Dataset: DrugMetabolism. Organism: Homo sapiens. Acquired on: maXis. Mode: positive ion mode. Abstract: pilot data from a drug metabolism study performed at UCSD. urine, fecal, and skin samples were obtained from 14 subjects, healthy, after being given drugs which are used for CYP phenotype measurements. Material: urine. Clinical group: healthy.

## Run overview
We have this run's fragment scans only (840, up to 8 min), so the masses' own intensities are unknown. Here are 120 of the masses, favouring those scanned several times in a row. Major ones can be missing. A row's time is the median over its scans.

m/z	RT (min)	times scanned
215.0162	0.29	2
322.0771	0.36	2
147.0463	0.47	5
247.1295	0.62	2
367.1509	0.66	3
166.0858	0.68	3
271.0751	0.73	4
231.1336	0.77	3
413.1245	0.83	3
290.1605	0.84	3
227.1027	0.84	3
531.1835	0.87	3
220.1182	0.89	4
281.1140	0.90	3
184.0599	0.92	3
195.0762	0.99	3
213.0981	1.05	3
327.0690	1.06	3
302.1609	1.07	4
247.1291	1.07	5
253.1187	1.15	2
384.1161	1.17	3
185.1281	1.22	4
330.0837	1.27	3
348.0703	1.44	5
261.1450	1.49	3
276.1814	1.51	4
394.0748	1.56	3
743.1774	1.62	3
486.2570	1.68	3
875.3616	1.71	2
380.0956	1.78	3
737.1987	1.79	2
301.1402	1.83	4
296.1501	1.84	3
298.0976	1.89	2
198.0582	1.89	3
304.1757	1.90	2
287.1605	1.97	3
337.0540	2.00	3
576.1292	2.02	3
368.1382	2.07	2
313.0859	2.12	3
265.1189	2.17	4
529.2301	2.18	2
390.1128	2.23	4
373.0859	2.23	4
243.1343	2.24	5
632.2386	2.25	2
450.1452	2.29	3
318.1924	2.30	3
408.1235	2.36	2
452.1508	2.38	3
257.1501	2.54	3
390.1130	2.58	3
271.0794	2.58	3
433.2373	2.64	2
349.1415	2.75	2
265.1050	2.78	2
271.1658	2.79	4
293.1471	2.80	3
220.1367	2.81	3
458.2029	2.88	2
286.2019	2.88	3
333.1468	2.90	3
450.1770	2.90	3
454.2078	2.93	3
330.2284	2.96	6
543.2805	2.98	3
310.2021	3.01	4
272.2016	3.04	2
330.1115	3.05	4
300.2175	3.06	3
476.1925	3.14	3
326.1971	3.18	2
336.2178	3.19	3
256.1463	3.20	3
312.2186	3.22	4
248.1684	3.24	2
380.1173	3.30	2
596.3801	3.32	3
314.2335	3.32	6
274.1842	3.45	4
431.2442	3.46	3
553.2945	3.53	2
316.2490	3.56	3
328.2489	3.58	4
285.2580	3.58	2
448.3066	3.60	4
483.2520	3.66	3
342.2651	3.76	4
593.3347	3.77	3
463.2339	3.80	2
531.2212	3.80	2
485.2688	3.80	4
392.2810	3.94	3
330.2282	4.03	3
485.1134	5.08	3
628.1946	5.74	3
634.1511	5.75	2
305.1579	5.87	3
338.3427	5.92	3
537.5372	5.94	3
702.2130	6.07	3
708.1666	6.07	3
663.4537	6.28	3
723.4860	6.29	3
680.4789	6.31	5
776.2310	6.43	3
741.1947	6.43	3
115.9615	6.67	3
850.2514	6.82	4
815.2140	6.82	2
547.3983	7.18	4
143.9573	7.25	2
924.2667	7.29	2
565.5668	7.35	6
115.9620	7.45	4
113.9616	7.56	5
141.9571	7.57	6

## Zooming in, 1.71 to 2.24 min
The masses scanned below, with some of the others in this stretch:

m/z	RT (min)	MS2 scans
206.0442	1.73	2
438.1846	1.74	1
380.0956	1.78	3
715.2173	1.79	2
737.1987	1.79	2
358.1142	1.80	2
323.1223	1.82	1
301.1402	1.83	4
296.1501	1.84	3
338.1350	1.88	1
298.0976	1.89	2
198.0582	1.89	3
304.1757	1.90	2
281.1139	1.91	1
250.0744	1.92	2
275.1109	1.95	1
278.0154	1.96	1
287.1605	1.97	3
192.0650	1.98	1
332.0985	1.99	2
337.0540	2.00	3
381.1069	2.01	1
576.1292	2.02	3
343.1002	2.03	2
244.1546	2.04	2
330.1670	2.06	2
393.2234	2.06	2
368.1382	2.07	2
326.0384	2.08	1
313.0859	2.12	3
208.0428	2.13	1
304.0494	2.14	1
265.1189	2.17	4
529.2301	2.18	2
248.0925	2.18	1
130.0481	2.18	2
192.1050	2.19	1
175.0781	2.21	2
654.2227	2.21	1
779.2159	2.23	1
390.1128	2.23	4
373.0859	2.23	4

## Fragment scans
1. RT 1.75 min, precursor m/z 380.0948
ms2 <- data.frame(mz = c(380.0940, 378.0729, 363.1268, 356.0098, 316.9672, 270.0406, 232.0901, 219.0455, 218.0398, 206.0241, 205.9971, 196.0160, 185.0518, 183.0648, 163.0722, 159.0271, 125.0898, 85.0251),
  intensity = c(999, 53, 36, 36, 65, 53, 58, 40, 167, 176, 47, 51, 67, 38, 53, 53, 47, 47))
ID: Best ion formula, uncertain: C15H19NNaO9+. This ion alone may not settle the call.

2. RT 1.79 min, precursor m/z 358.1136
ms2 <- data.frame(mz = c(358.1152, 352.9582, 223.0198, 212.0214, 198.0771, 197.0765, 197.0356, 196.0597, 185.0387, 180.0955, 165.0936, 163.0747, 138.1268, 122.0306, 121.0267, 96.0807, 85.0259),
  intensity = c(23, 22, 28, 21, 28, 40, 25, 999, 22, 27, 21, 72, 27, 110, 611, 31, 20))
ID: Best ion formula, uncertain: C15H20NO9+.
Peaks: 196.0597 C9H10NO4+ (C6H10O5 lost) | 163.0747 C10H11O2+ (C5H9NO7 lost) | 121.0267 C7H5O2+

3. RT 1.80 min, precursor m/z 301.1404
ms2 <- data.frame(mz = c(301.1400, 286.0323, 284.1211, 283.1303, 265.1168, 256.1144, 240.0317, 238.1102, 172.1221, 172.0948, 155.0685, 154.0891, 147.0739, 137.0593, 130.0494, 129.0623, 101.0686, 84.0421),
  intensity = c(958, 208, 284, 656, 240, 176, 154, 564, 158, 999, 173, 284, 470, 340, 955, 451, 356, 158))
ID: Best ion formula, uncertain: C12H26ClO6+. The call may need more than this one scan. Much of the strong signal is not assigned to this ion.

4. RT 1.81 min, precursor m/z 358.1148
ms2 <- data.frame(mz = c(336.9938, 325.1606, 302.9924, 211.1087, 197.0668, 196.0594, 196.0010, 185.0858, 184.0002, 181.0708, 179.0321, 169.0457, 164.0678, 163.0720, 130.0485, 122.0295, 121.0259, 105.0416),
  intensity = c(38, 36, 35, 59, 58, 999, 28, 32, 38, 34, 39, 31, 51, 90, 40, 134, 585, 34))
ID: Best ion formula, uncertain: C15H20NO9+.
Peaks: 196.0594 C9H10NO4+ (C6H10O5 lost) | 130.0485 C5H8NO3+

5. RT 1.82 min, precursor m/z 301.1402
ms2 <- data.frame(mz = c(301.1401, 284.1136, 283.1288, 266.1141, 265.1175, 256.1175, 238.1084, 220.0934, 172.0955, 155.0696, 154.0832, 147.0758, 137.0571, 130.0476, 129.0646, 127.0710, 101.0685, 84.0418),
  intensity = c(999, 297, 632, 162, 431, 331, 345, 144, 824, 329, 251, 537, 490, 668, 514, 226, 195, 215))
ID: Neutral losses: 2 H2O to 265.1175, CH3NO to 256.1175, C5H7NO3 to 172.0955. Small ions: 155.0696 C8H11O3+, 129.0646 C5H9N2O2+.

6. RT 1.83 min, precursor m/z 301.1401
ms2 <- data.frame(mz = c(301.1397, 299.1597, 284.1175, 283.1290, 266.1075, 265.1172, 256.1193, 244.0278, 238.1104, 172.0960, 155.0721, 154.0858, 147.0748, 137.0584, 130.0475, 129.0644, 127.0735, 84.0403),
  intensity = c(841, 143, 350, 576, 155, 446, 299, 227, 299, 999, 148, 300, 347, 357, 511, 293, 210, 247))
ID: Neutral losses: 2 H2O to 265.1172, C5H7NO3 to 172.0960. Small ions: 172.0960 C8H14NO3+, 154.0858 C8H12NO2+, 129.0644 C5H9N2O2+.

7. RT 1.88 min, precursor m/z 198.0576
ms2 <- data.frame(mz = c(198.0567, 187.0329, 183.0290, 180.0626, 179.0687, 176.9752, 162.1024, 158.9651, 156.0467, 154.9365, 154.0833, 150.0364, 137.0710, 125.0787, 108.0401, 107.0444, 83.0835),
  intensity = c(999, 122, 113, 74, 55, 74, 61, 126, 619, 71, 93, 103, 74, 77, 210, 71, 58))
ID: Best ion formula, uncertain: C9H12NO2S+. A better scan would help confirm this.

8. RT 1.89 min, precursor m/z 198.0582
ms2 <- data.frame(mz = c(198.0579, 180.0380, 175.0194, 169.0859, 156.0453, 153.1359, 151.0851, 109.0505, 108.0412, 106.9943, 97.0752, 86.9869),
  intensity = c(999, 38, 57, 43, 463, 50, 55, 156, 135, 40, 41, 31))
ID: Best ion formula, uncertain: C9H12NO2S+. A better scan would help confirm this.

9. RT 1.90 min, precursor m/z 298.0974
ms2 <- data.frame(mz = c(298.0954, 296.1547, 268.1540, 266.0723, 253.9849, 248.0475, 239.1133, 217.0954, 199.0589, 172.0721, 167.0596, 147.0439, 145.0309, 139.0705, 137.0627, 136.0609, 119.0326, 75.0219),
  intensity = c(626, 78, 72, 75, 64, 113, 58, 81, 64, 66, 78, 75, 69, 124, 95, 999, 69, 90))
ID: Tentatively 5'-methylthioadenosine, CSCC1OC(n2cnc3c(N)ncnc32)C(O)C1O or a related isomer (C11H15N5O3S, [M+H]+).
Peaks: 298.0954 C11H16N5O3S+ (precursor) | 145.0309 C6H9O2S+ (C5H7N5O lost) | 136.0609 C5H6N5+ (C6H10O3S lost)
Ranked candidates for C11H15N5O3S [M+H]+: 5'-methylthioadenosine, CSCC1OC(n2cnc3c(N)ncnc32)C(O)C1O, p=0.13 | 2-(6-aminopurin-9-yl)-5-(2-sulfanylethyl)oxolane-3,4-diol, Nc1ncnc2c1ncn2C1OC(CCS)C(O)C1O, p=0.04 | none of these, p=0.83

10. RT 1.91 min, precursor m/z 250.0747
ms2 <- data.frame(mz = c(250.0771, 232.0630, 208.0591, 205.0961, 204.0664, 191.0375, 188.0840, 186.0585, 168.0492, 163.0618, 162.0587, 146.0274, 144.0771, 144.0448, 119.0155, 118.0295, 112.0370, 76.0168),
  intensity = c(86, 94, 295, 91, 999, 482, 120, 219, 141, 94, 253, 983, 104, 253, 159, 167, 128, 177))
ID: Best ion formula, uncertain: C9H16NO5S+. The call may need more than this one scan.

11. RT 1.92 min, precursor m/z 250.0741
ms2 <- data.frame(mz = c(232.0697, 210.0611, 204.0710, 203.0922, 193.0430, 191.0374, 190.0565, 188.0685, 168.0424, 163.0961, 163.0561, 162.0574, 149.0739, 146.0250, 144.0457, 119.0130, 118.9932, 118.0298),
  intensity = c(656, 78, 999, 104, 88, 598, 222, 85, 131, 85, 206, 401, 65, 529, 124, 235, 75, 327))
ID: Composition C9H16NO5S+; not identified further. A better scan would help confirm this.

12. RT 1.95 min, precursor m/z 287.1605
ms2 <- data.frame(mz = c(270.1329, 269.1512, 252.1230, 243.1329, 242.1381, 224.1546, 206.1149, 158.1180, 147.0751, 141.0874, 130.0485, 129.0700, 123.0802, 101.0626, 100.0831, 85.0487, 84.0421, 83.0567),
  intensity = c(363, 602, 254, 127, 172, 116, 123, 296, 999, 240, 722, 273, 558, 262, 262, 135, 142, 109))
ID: Small ions: 147.0751 C5H11N2O3+, 130.0485 C5H8NO3+, 123.0802 C8H11O+.

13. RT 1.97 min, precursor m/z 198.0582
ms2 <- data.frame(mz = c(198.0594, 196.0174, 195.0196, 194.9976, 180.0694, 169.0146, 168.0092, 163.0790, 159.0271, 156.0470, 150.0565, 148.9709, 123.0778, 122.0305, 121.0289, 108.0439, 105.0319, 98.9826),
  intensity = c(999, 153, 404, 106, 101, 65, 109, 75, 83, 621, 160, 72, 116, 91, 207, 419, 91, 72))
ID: Neutral losses: C2H2O to 156.0470. Small ions: 108.0439 C6H6NO+.

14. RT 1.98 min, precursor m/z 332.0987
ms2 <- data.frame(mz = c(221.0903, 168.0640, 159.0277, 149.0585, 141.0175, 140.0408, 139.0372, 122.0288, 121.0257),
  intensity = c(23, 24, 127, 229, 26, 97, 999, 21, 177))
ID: C13H18NO9+; most likely C13H14O9 as [M+NH4]+. No structure assigned. Class: Organooxygen compounds.
Peaks: 159.0277 C6H7O5+ (C7H11NO4 lost) | 149.0585 C9H9O2+ (C4H9NO7 lost) | 139.0372 C7H7O3+ (C6H11NO6 lost)
Ranked candidates for C13H14O9 [M+NH4]+: 1-Salicylate glucuronide, O=C(O)c1ccccc1OC1OC(C(=O)O)C(O)C(O)C1O, p=0.24 | Salicylacyl glucuronide, O=C(OC1OC(C(=O)O)C(O)C(O)C1O)c1ccccc1O, p=0.13 | O=C(O)c1ccc(OC2OC(C(=O)O)C(O)C(O)C2O)cc1, p=0.05 | none of these, p=0.58

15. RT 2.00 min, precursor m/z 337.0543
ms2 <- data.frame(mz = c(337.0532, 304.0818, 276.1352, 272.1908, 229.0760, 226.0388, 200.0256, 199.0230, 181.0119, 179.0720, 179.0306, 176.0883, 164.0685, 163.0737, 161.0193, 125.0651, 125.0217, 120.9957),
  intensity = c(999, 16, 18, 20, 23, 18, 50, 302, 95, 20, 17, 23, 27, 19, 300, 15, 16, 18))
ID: Comes out with scan 14, and together they fit one molecule, C13H14O9, as [M+NH4]+ there and [M+Na]+ here. Going by this scan only: Candidate ion formulas, none certain: C9H14N4O8P+ 0.16.

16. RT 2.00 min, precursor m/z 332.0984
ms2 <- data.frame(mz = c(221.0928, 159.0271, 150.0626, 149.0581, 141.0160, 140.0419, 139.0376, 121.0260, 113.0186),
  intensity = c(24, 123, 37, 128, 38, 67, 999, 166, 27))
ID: C13H18NO9+; most likely C13H14O9 as [M+NH4]+. No structure assigned. Class: Organooxygen compounds.
Peaks: 159.0271 C6H7O5+ (C7H11NO4 lost) | 149.0581 C9H9O2+ (C4H9NO7 lost) | 139.0376 C7H7O3+ (C6H11NO6 lost)
Ranked candidates for C13H14O9 [M+NH4]+: 1-Salicylate glucuronide, O=C(O)c1ccccc1OC1OC(C(=O)O)C(O)C(O)C1O, p=0.24 | Salicylacyl glucuronide, O=C(OC1OC(C(=O)O)C(O)C(O)C1O)c1ccccc1O, p=0.13 | O=C(O)c1ccc(OC2OC(C(=O)O)C(O)C(O)C2O)cc1, p=0.05 | none of these, p=0.58

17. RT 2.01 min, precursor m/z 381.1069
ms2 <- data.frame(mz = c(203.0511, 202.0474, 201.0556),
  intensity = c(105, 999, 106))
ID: Composition C18H18N2NaO6+; not identified further. This ion alone may not settle the call.
Peaks: 202.0474 C11H8NO3+ (C7H10NNaO3 lost)

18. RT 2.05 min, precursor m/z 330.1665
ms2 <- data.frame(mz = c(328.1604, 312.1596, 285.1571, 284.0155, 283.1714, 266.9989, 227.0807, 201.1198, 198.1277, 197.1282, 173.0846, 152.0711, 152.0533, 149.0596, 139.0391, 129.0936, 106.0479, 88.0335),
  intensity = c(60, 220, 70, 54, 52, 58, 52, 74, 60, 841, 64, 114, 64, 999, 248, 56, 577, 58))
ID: Best ion formula, uncertain: C14H24N3O6+. This ion alone may not settle the call.

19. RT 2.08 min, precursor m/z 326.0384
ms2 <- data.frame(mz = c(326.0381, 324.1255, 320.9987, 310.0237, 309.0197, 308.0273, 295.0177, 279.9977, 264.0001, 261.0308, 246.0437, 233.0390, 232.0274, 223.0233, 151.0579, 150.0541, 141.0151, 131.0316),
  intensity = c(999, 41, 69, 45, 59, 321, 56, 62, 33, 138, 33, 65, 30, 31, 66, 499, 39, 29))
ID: Formula only (level 4): C16H8FN3O2S, [M+H]+.

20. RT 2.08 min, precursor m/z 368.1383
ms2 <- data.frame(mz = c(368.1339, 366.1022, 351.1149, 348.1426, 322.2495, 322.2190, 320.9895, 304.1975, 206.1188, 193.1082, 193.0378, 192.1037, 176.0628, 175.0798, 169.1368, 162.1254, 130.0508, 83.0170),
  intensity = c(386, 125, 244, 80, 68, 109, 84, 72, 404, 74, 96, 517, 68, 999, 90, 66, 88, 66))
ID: Neutral losses: C6H8O6 to 192.1037.

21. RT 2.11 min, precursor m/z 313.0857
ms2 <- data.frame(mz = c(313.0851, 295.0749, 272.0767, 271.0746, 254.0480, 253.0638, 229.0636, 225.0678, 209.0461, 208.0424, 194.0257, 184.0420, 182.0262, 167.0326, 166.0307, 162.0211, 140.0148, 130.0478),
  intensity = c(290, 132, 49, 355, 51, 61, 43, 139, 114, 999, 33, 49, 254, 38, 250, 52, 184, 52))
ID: Composition C13H17N2O5S+; not identified further.

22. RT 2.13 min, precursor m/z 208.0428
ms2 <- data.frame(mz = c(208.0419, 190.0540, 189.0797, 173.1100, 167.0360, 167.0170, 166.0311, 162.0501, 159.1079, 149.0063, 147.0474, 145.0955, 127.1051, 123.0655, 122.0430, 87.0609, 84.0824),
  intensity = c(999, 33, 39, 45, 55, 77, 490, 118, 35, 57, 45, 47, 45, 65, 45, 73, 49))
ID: C10H10NO2S+; most likely C10H9NO2S as [M+H]+. No structure assigned. The call may need more than this one scan.
Peaks: 208.0419 C10H10NO2S+ (precursor) | 166.0311 C8H8NOS+ (C2H2O lost)
Ranked candidates for C10H9NO2S [M+H]+: N-(3-hydroxy-1-benzothiophen-5-yl)acetamide, CC(=O)Nc1ccc2scc(O)c2c1, p=0.16 | none of these, p=0.84

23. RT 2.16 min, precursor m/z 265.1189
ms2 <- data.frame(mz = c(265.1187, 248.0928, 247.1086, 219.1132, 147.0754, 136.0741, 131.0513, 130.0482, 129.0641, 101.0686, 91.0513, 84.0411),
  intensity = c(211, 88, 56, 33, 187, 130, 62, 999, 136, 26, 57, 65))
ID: C13H16N2O4, seen as [M+H]+. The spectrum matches Phenylacetylglutamine, c1(CC(O)=NC(CCC(=N)O)C(=O)O)ccccc1 (MSI level 2). Stereochemistry is not determined. (Organic acids and derivatives > Carboxylic acids and derivatives).
Peaks: 265.1187 C13H17N2O4+ (precursor) | 147.0754 C5H11N2O3+ (C8H6O lost) | 136.0741 C8H10NO+ (piece *N=C(O)Cc1ccccc1) | 130.0482 C5H8NO3+ (piece *C(CCC(=N)O)C(=O)O) | 129.0641 C5H9N2O2+ (C8H8O2 lost)

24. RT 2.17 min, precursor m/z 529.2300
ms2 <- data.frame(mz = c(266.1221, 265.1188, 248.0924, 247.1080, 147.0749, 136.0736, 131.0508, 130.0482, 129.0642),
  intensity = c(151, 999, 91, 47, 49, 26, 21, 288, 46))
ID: Comes out with scan 23, and together they fit one molecule, C13H16N2O4, as [M+H]+ there and [2M+H]+ here. The ion is then C26H33N4O8+.
Peaks: 265.1188 C16H15N3O+• | 147.0749 C5H11N2O3+ | 130.0482 C5H8NO3+ | 129.0642 C5H9N2O2+

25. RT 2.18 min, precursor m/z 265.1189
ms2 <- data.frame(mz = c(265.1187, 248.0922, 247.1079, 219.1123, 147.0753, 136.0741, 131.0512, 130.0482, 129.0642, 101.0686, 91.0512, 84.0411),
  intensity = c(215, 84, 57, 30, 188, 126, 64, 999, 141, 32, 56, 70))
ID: [M+H]+, C13H16N2O4, N=C(O)CCC(N=C(O)Cc1ccccc1)C(=O)O, Phenylacetylglutamine [level 2]. Belongs to Organic acids and derivatives / Carboxylic acids and derivatives.
Peaks: 265.1187 C13H17N2O4+ (precursor) | 147.0753 C5H11N2O3+ (C8H6O lost) | 136.0741 C8H10NO+ (piece *N=C(O)Cc1ccccc1) | 130.0482 C5H8NO3+ (piece *C(CCC(=N)O)C(=O)O) | 129.0642 C5H9N2O2+ (C8H8O2 lost)

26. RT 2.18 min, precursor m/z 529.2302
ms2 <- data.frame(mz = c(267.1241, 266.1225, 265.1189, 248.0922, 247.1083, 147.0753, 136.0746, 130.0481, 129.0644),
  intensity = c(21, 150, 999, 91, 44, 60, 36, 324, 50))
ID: Appears at about the same time as scan 23, and together they fit one molecule, C13H16N2O4, as [M+H]+ there and [2M+H]+ here. So this ion is probably C26H33N4O8+.
Peaks: 265.1189 C16H15N3O+• | 147.0753 C5H11N2O3+ | 130.0481 C5H8NO3+ | 129.0644 C5H9N2O2+

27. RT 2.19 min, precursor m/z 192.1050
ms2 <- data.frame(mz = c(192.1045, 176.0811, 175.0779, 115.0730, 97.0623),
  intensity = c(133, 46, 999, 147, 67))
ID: Best ion formula, uncertain: C8H18NO2S+. A better scan would help confirm this.
Peaks: 192.1045 C8H18NO2S+ (precursor) | 175.0779 C8H15O2S+ (NH3 lost)

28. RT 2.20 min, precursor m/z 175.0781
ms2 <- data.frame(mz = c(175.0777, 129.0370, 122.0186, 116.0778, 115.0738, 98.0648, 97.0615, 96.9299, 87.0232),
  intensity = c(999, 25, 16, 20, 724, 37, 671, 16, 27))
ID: Best ion formula, uncertain: C8H15O2S+. This ion alone may not settle the call.
Peaks: 175.0777 C8H15O2S+ (precursor) | 115.0738 C6H11O2+ (C2H4S lost)

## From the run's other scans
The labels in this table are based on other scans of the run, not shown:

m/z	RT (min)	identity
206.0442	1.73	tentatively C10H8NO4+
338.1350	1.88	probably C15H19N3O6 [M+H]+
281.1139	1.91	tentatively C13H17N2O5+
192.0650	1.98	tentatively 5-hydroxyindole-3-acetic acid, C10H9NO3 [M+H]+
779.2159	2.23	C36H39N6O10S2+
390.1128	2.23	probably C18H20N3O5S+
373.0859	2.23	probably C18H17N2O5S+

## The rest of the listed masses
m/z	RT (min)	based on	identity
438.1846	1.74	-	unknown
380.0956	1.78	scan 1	tentatively C15H19NNaO9+
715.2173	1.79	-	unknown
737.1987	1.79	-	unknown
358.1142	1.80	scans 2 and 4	tentatively C15H20NO9+
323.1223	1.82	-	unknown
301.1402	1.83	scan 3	tentatively C12H26ClO6+ (the spectrum may be mixed)
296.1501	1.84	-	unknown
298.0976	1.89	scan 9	tentatively 5'-methylthioadenosine or an isomer, C11H15N5O3S [M+H]+
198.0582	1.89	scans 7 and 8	tentatively C9H12NO2S+
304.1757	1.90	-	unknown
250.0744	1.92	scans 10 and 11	tentatively C9H16NO5S+
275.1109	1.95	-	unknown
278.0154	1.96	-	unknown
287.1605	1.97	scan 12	unknown
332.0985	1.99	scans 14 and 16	probably C13H14O9 [M+NH4]+
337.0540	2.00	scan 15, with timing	probably [M+Na]+ of the molecule that gives 332.0985 (C13H14O9)
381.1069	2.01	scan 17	probably C18H18N2NaO6+
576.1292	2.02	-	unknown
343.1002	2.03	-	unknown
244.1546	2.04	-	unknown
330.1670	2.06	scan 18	tentatively C14H24N3O6+
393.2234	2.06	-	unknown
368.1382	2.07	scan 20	unknown
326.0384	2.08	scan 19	probably C16H8FN3O2S [M+H]+
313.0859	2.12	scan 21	probably C13H17N2O5S+
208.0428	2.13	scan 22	probably C10H9NO2S [M+H]+
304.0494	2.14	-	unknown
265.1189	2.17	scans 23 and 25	putatively Phenylacetylglutamine, C13H16N2O4 [M+H]+
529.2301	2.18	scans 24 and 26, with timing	probably [2M+H]+ of the molecule that gives 265.1189 (putatively Phenylacetylglutamine)
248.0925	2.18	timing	probably [M+H-NH3]+ of the molecule that gives 265.1189 (putatively Phenylacetylglutamine)
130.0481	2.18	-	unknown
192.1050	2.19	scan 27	tentatively C8H18NO2S+
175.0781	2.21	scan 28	tentatively C8H15O2S+
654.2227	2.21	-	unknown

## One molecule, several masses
- At 1.99 min, 2 masses probably come from one molecule, C13H14O9: 332.0985 [M+NH4]+ and 337.0540 [M+Na]+.
- At 2.17 min, 3 masses probably come from one molecule, putatively Phenylacetylglutamine (C13H16N2O4): 265.1189 [M+H]+, 529.2301 [2M+H]+ and 248.0925 [M+H-NH3]+.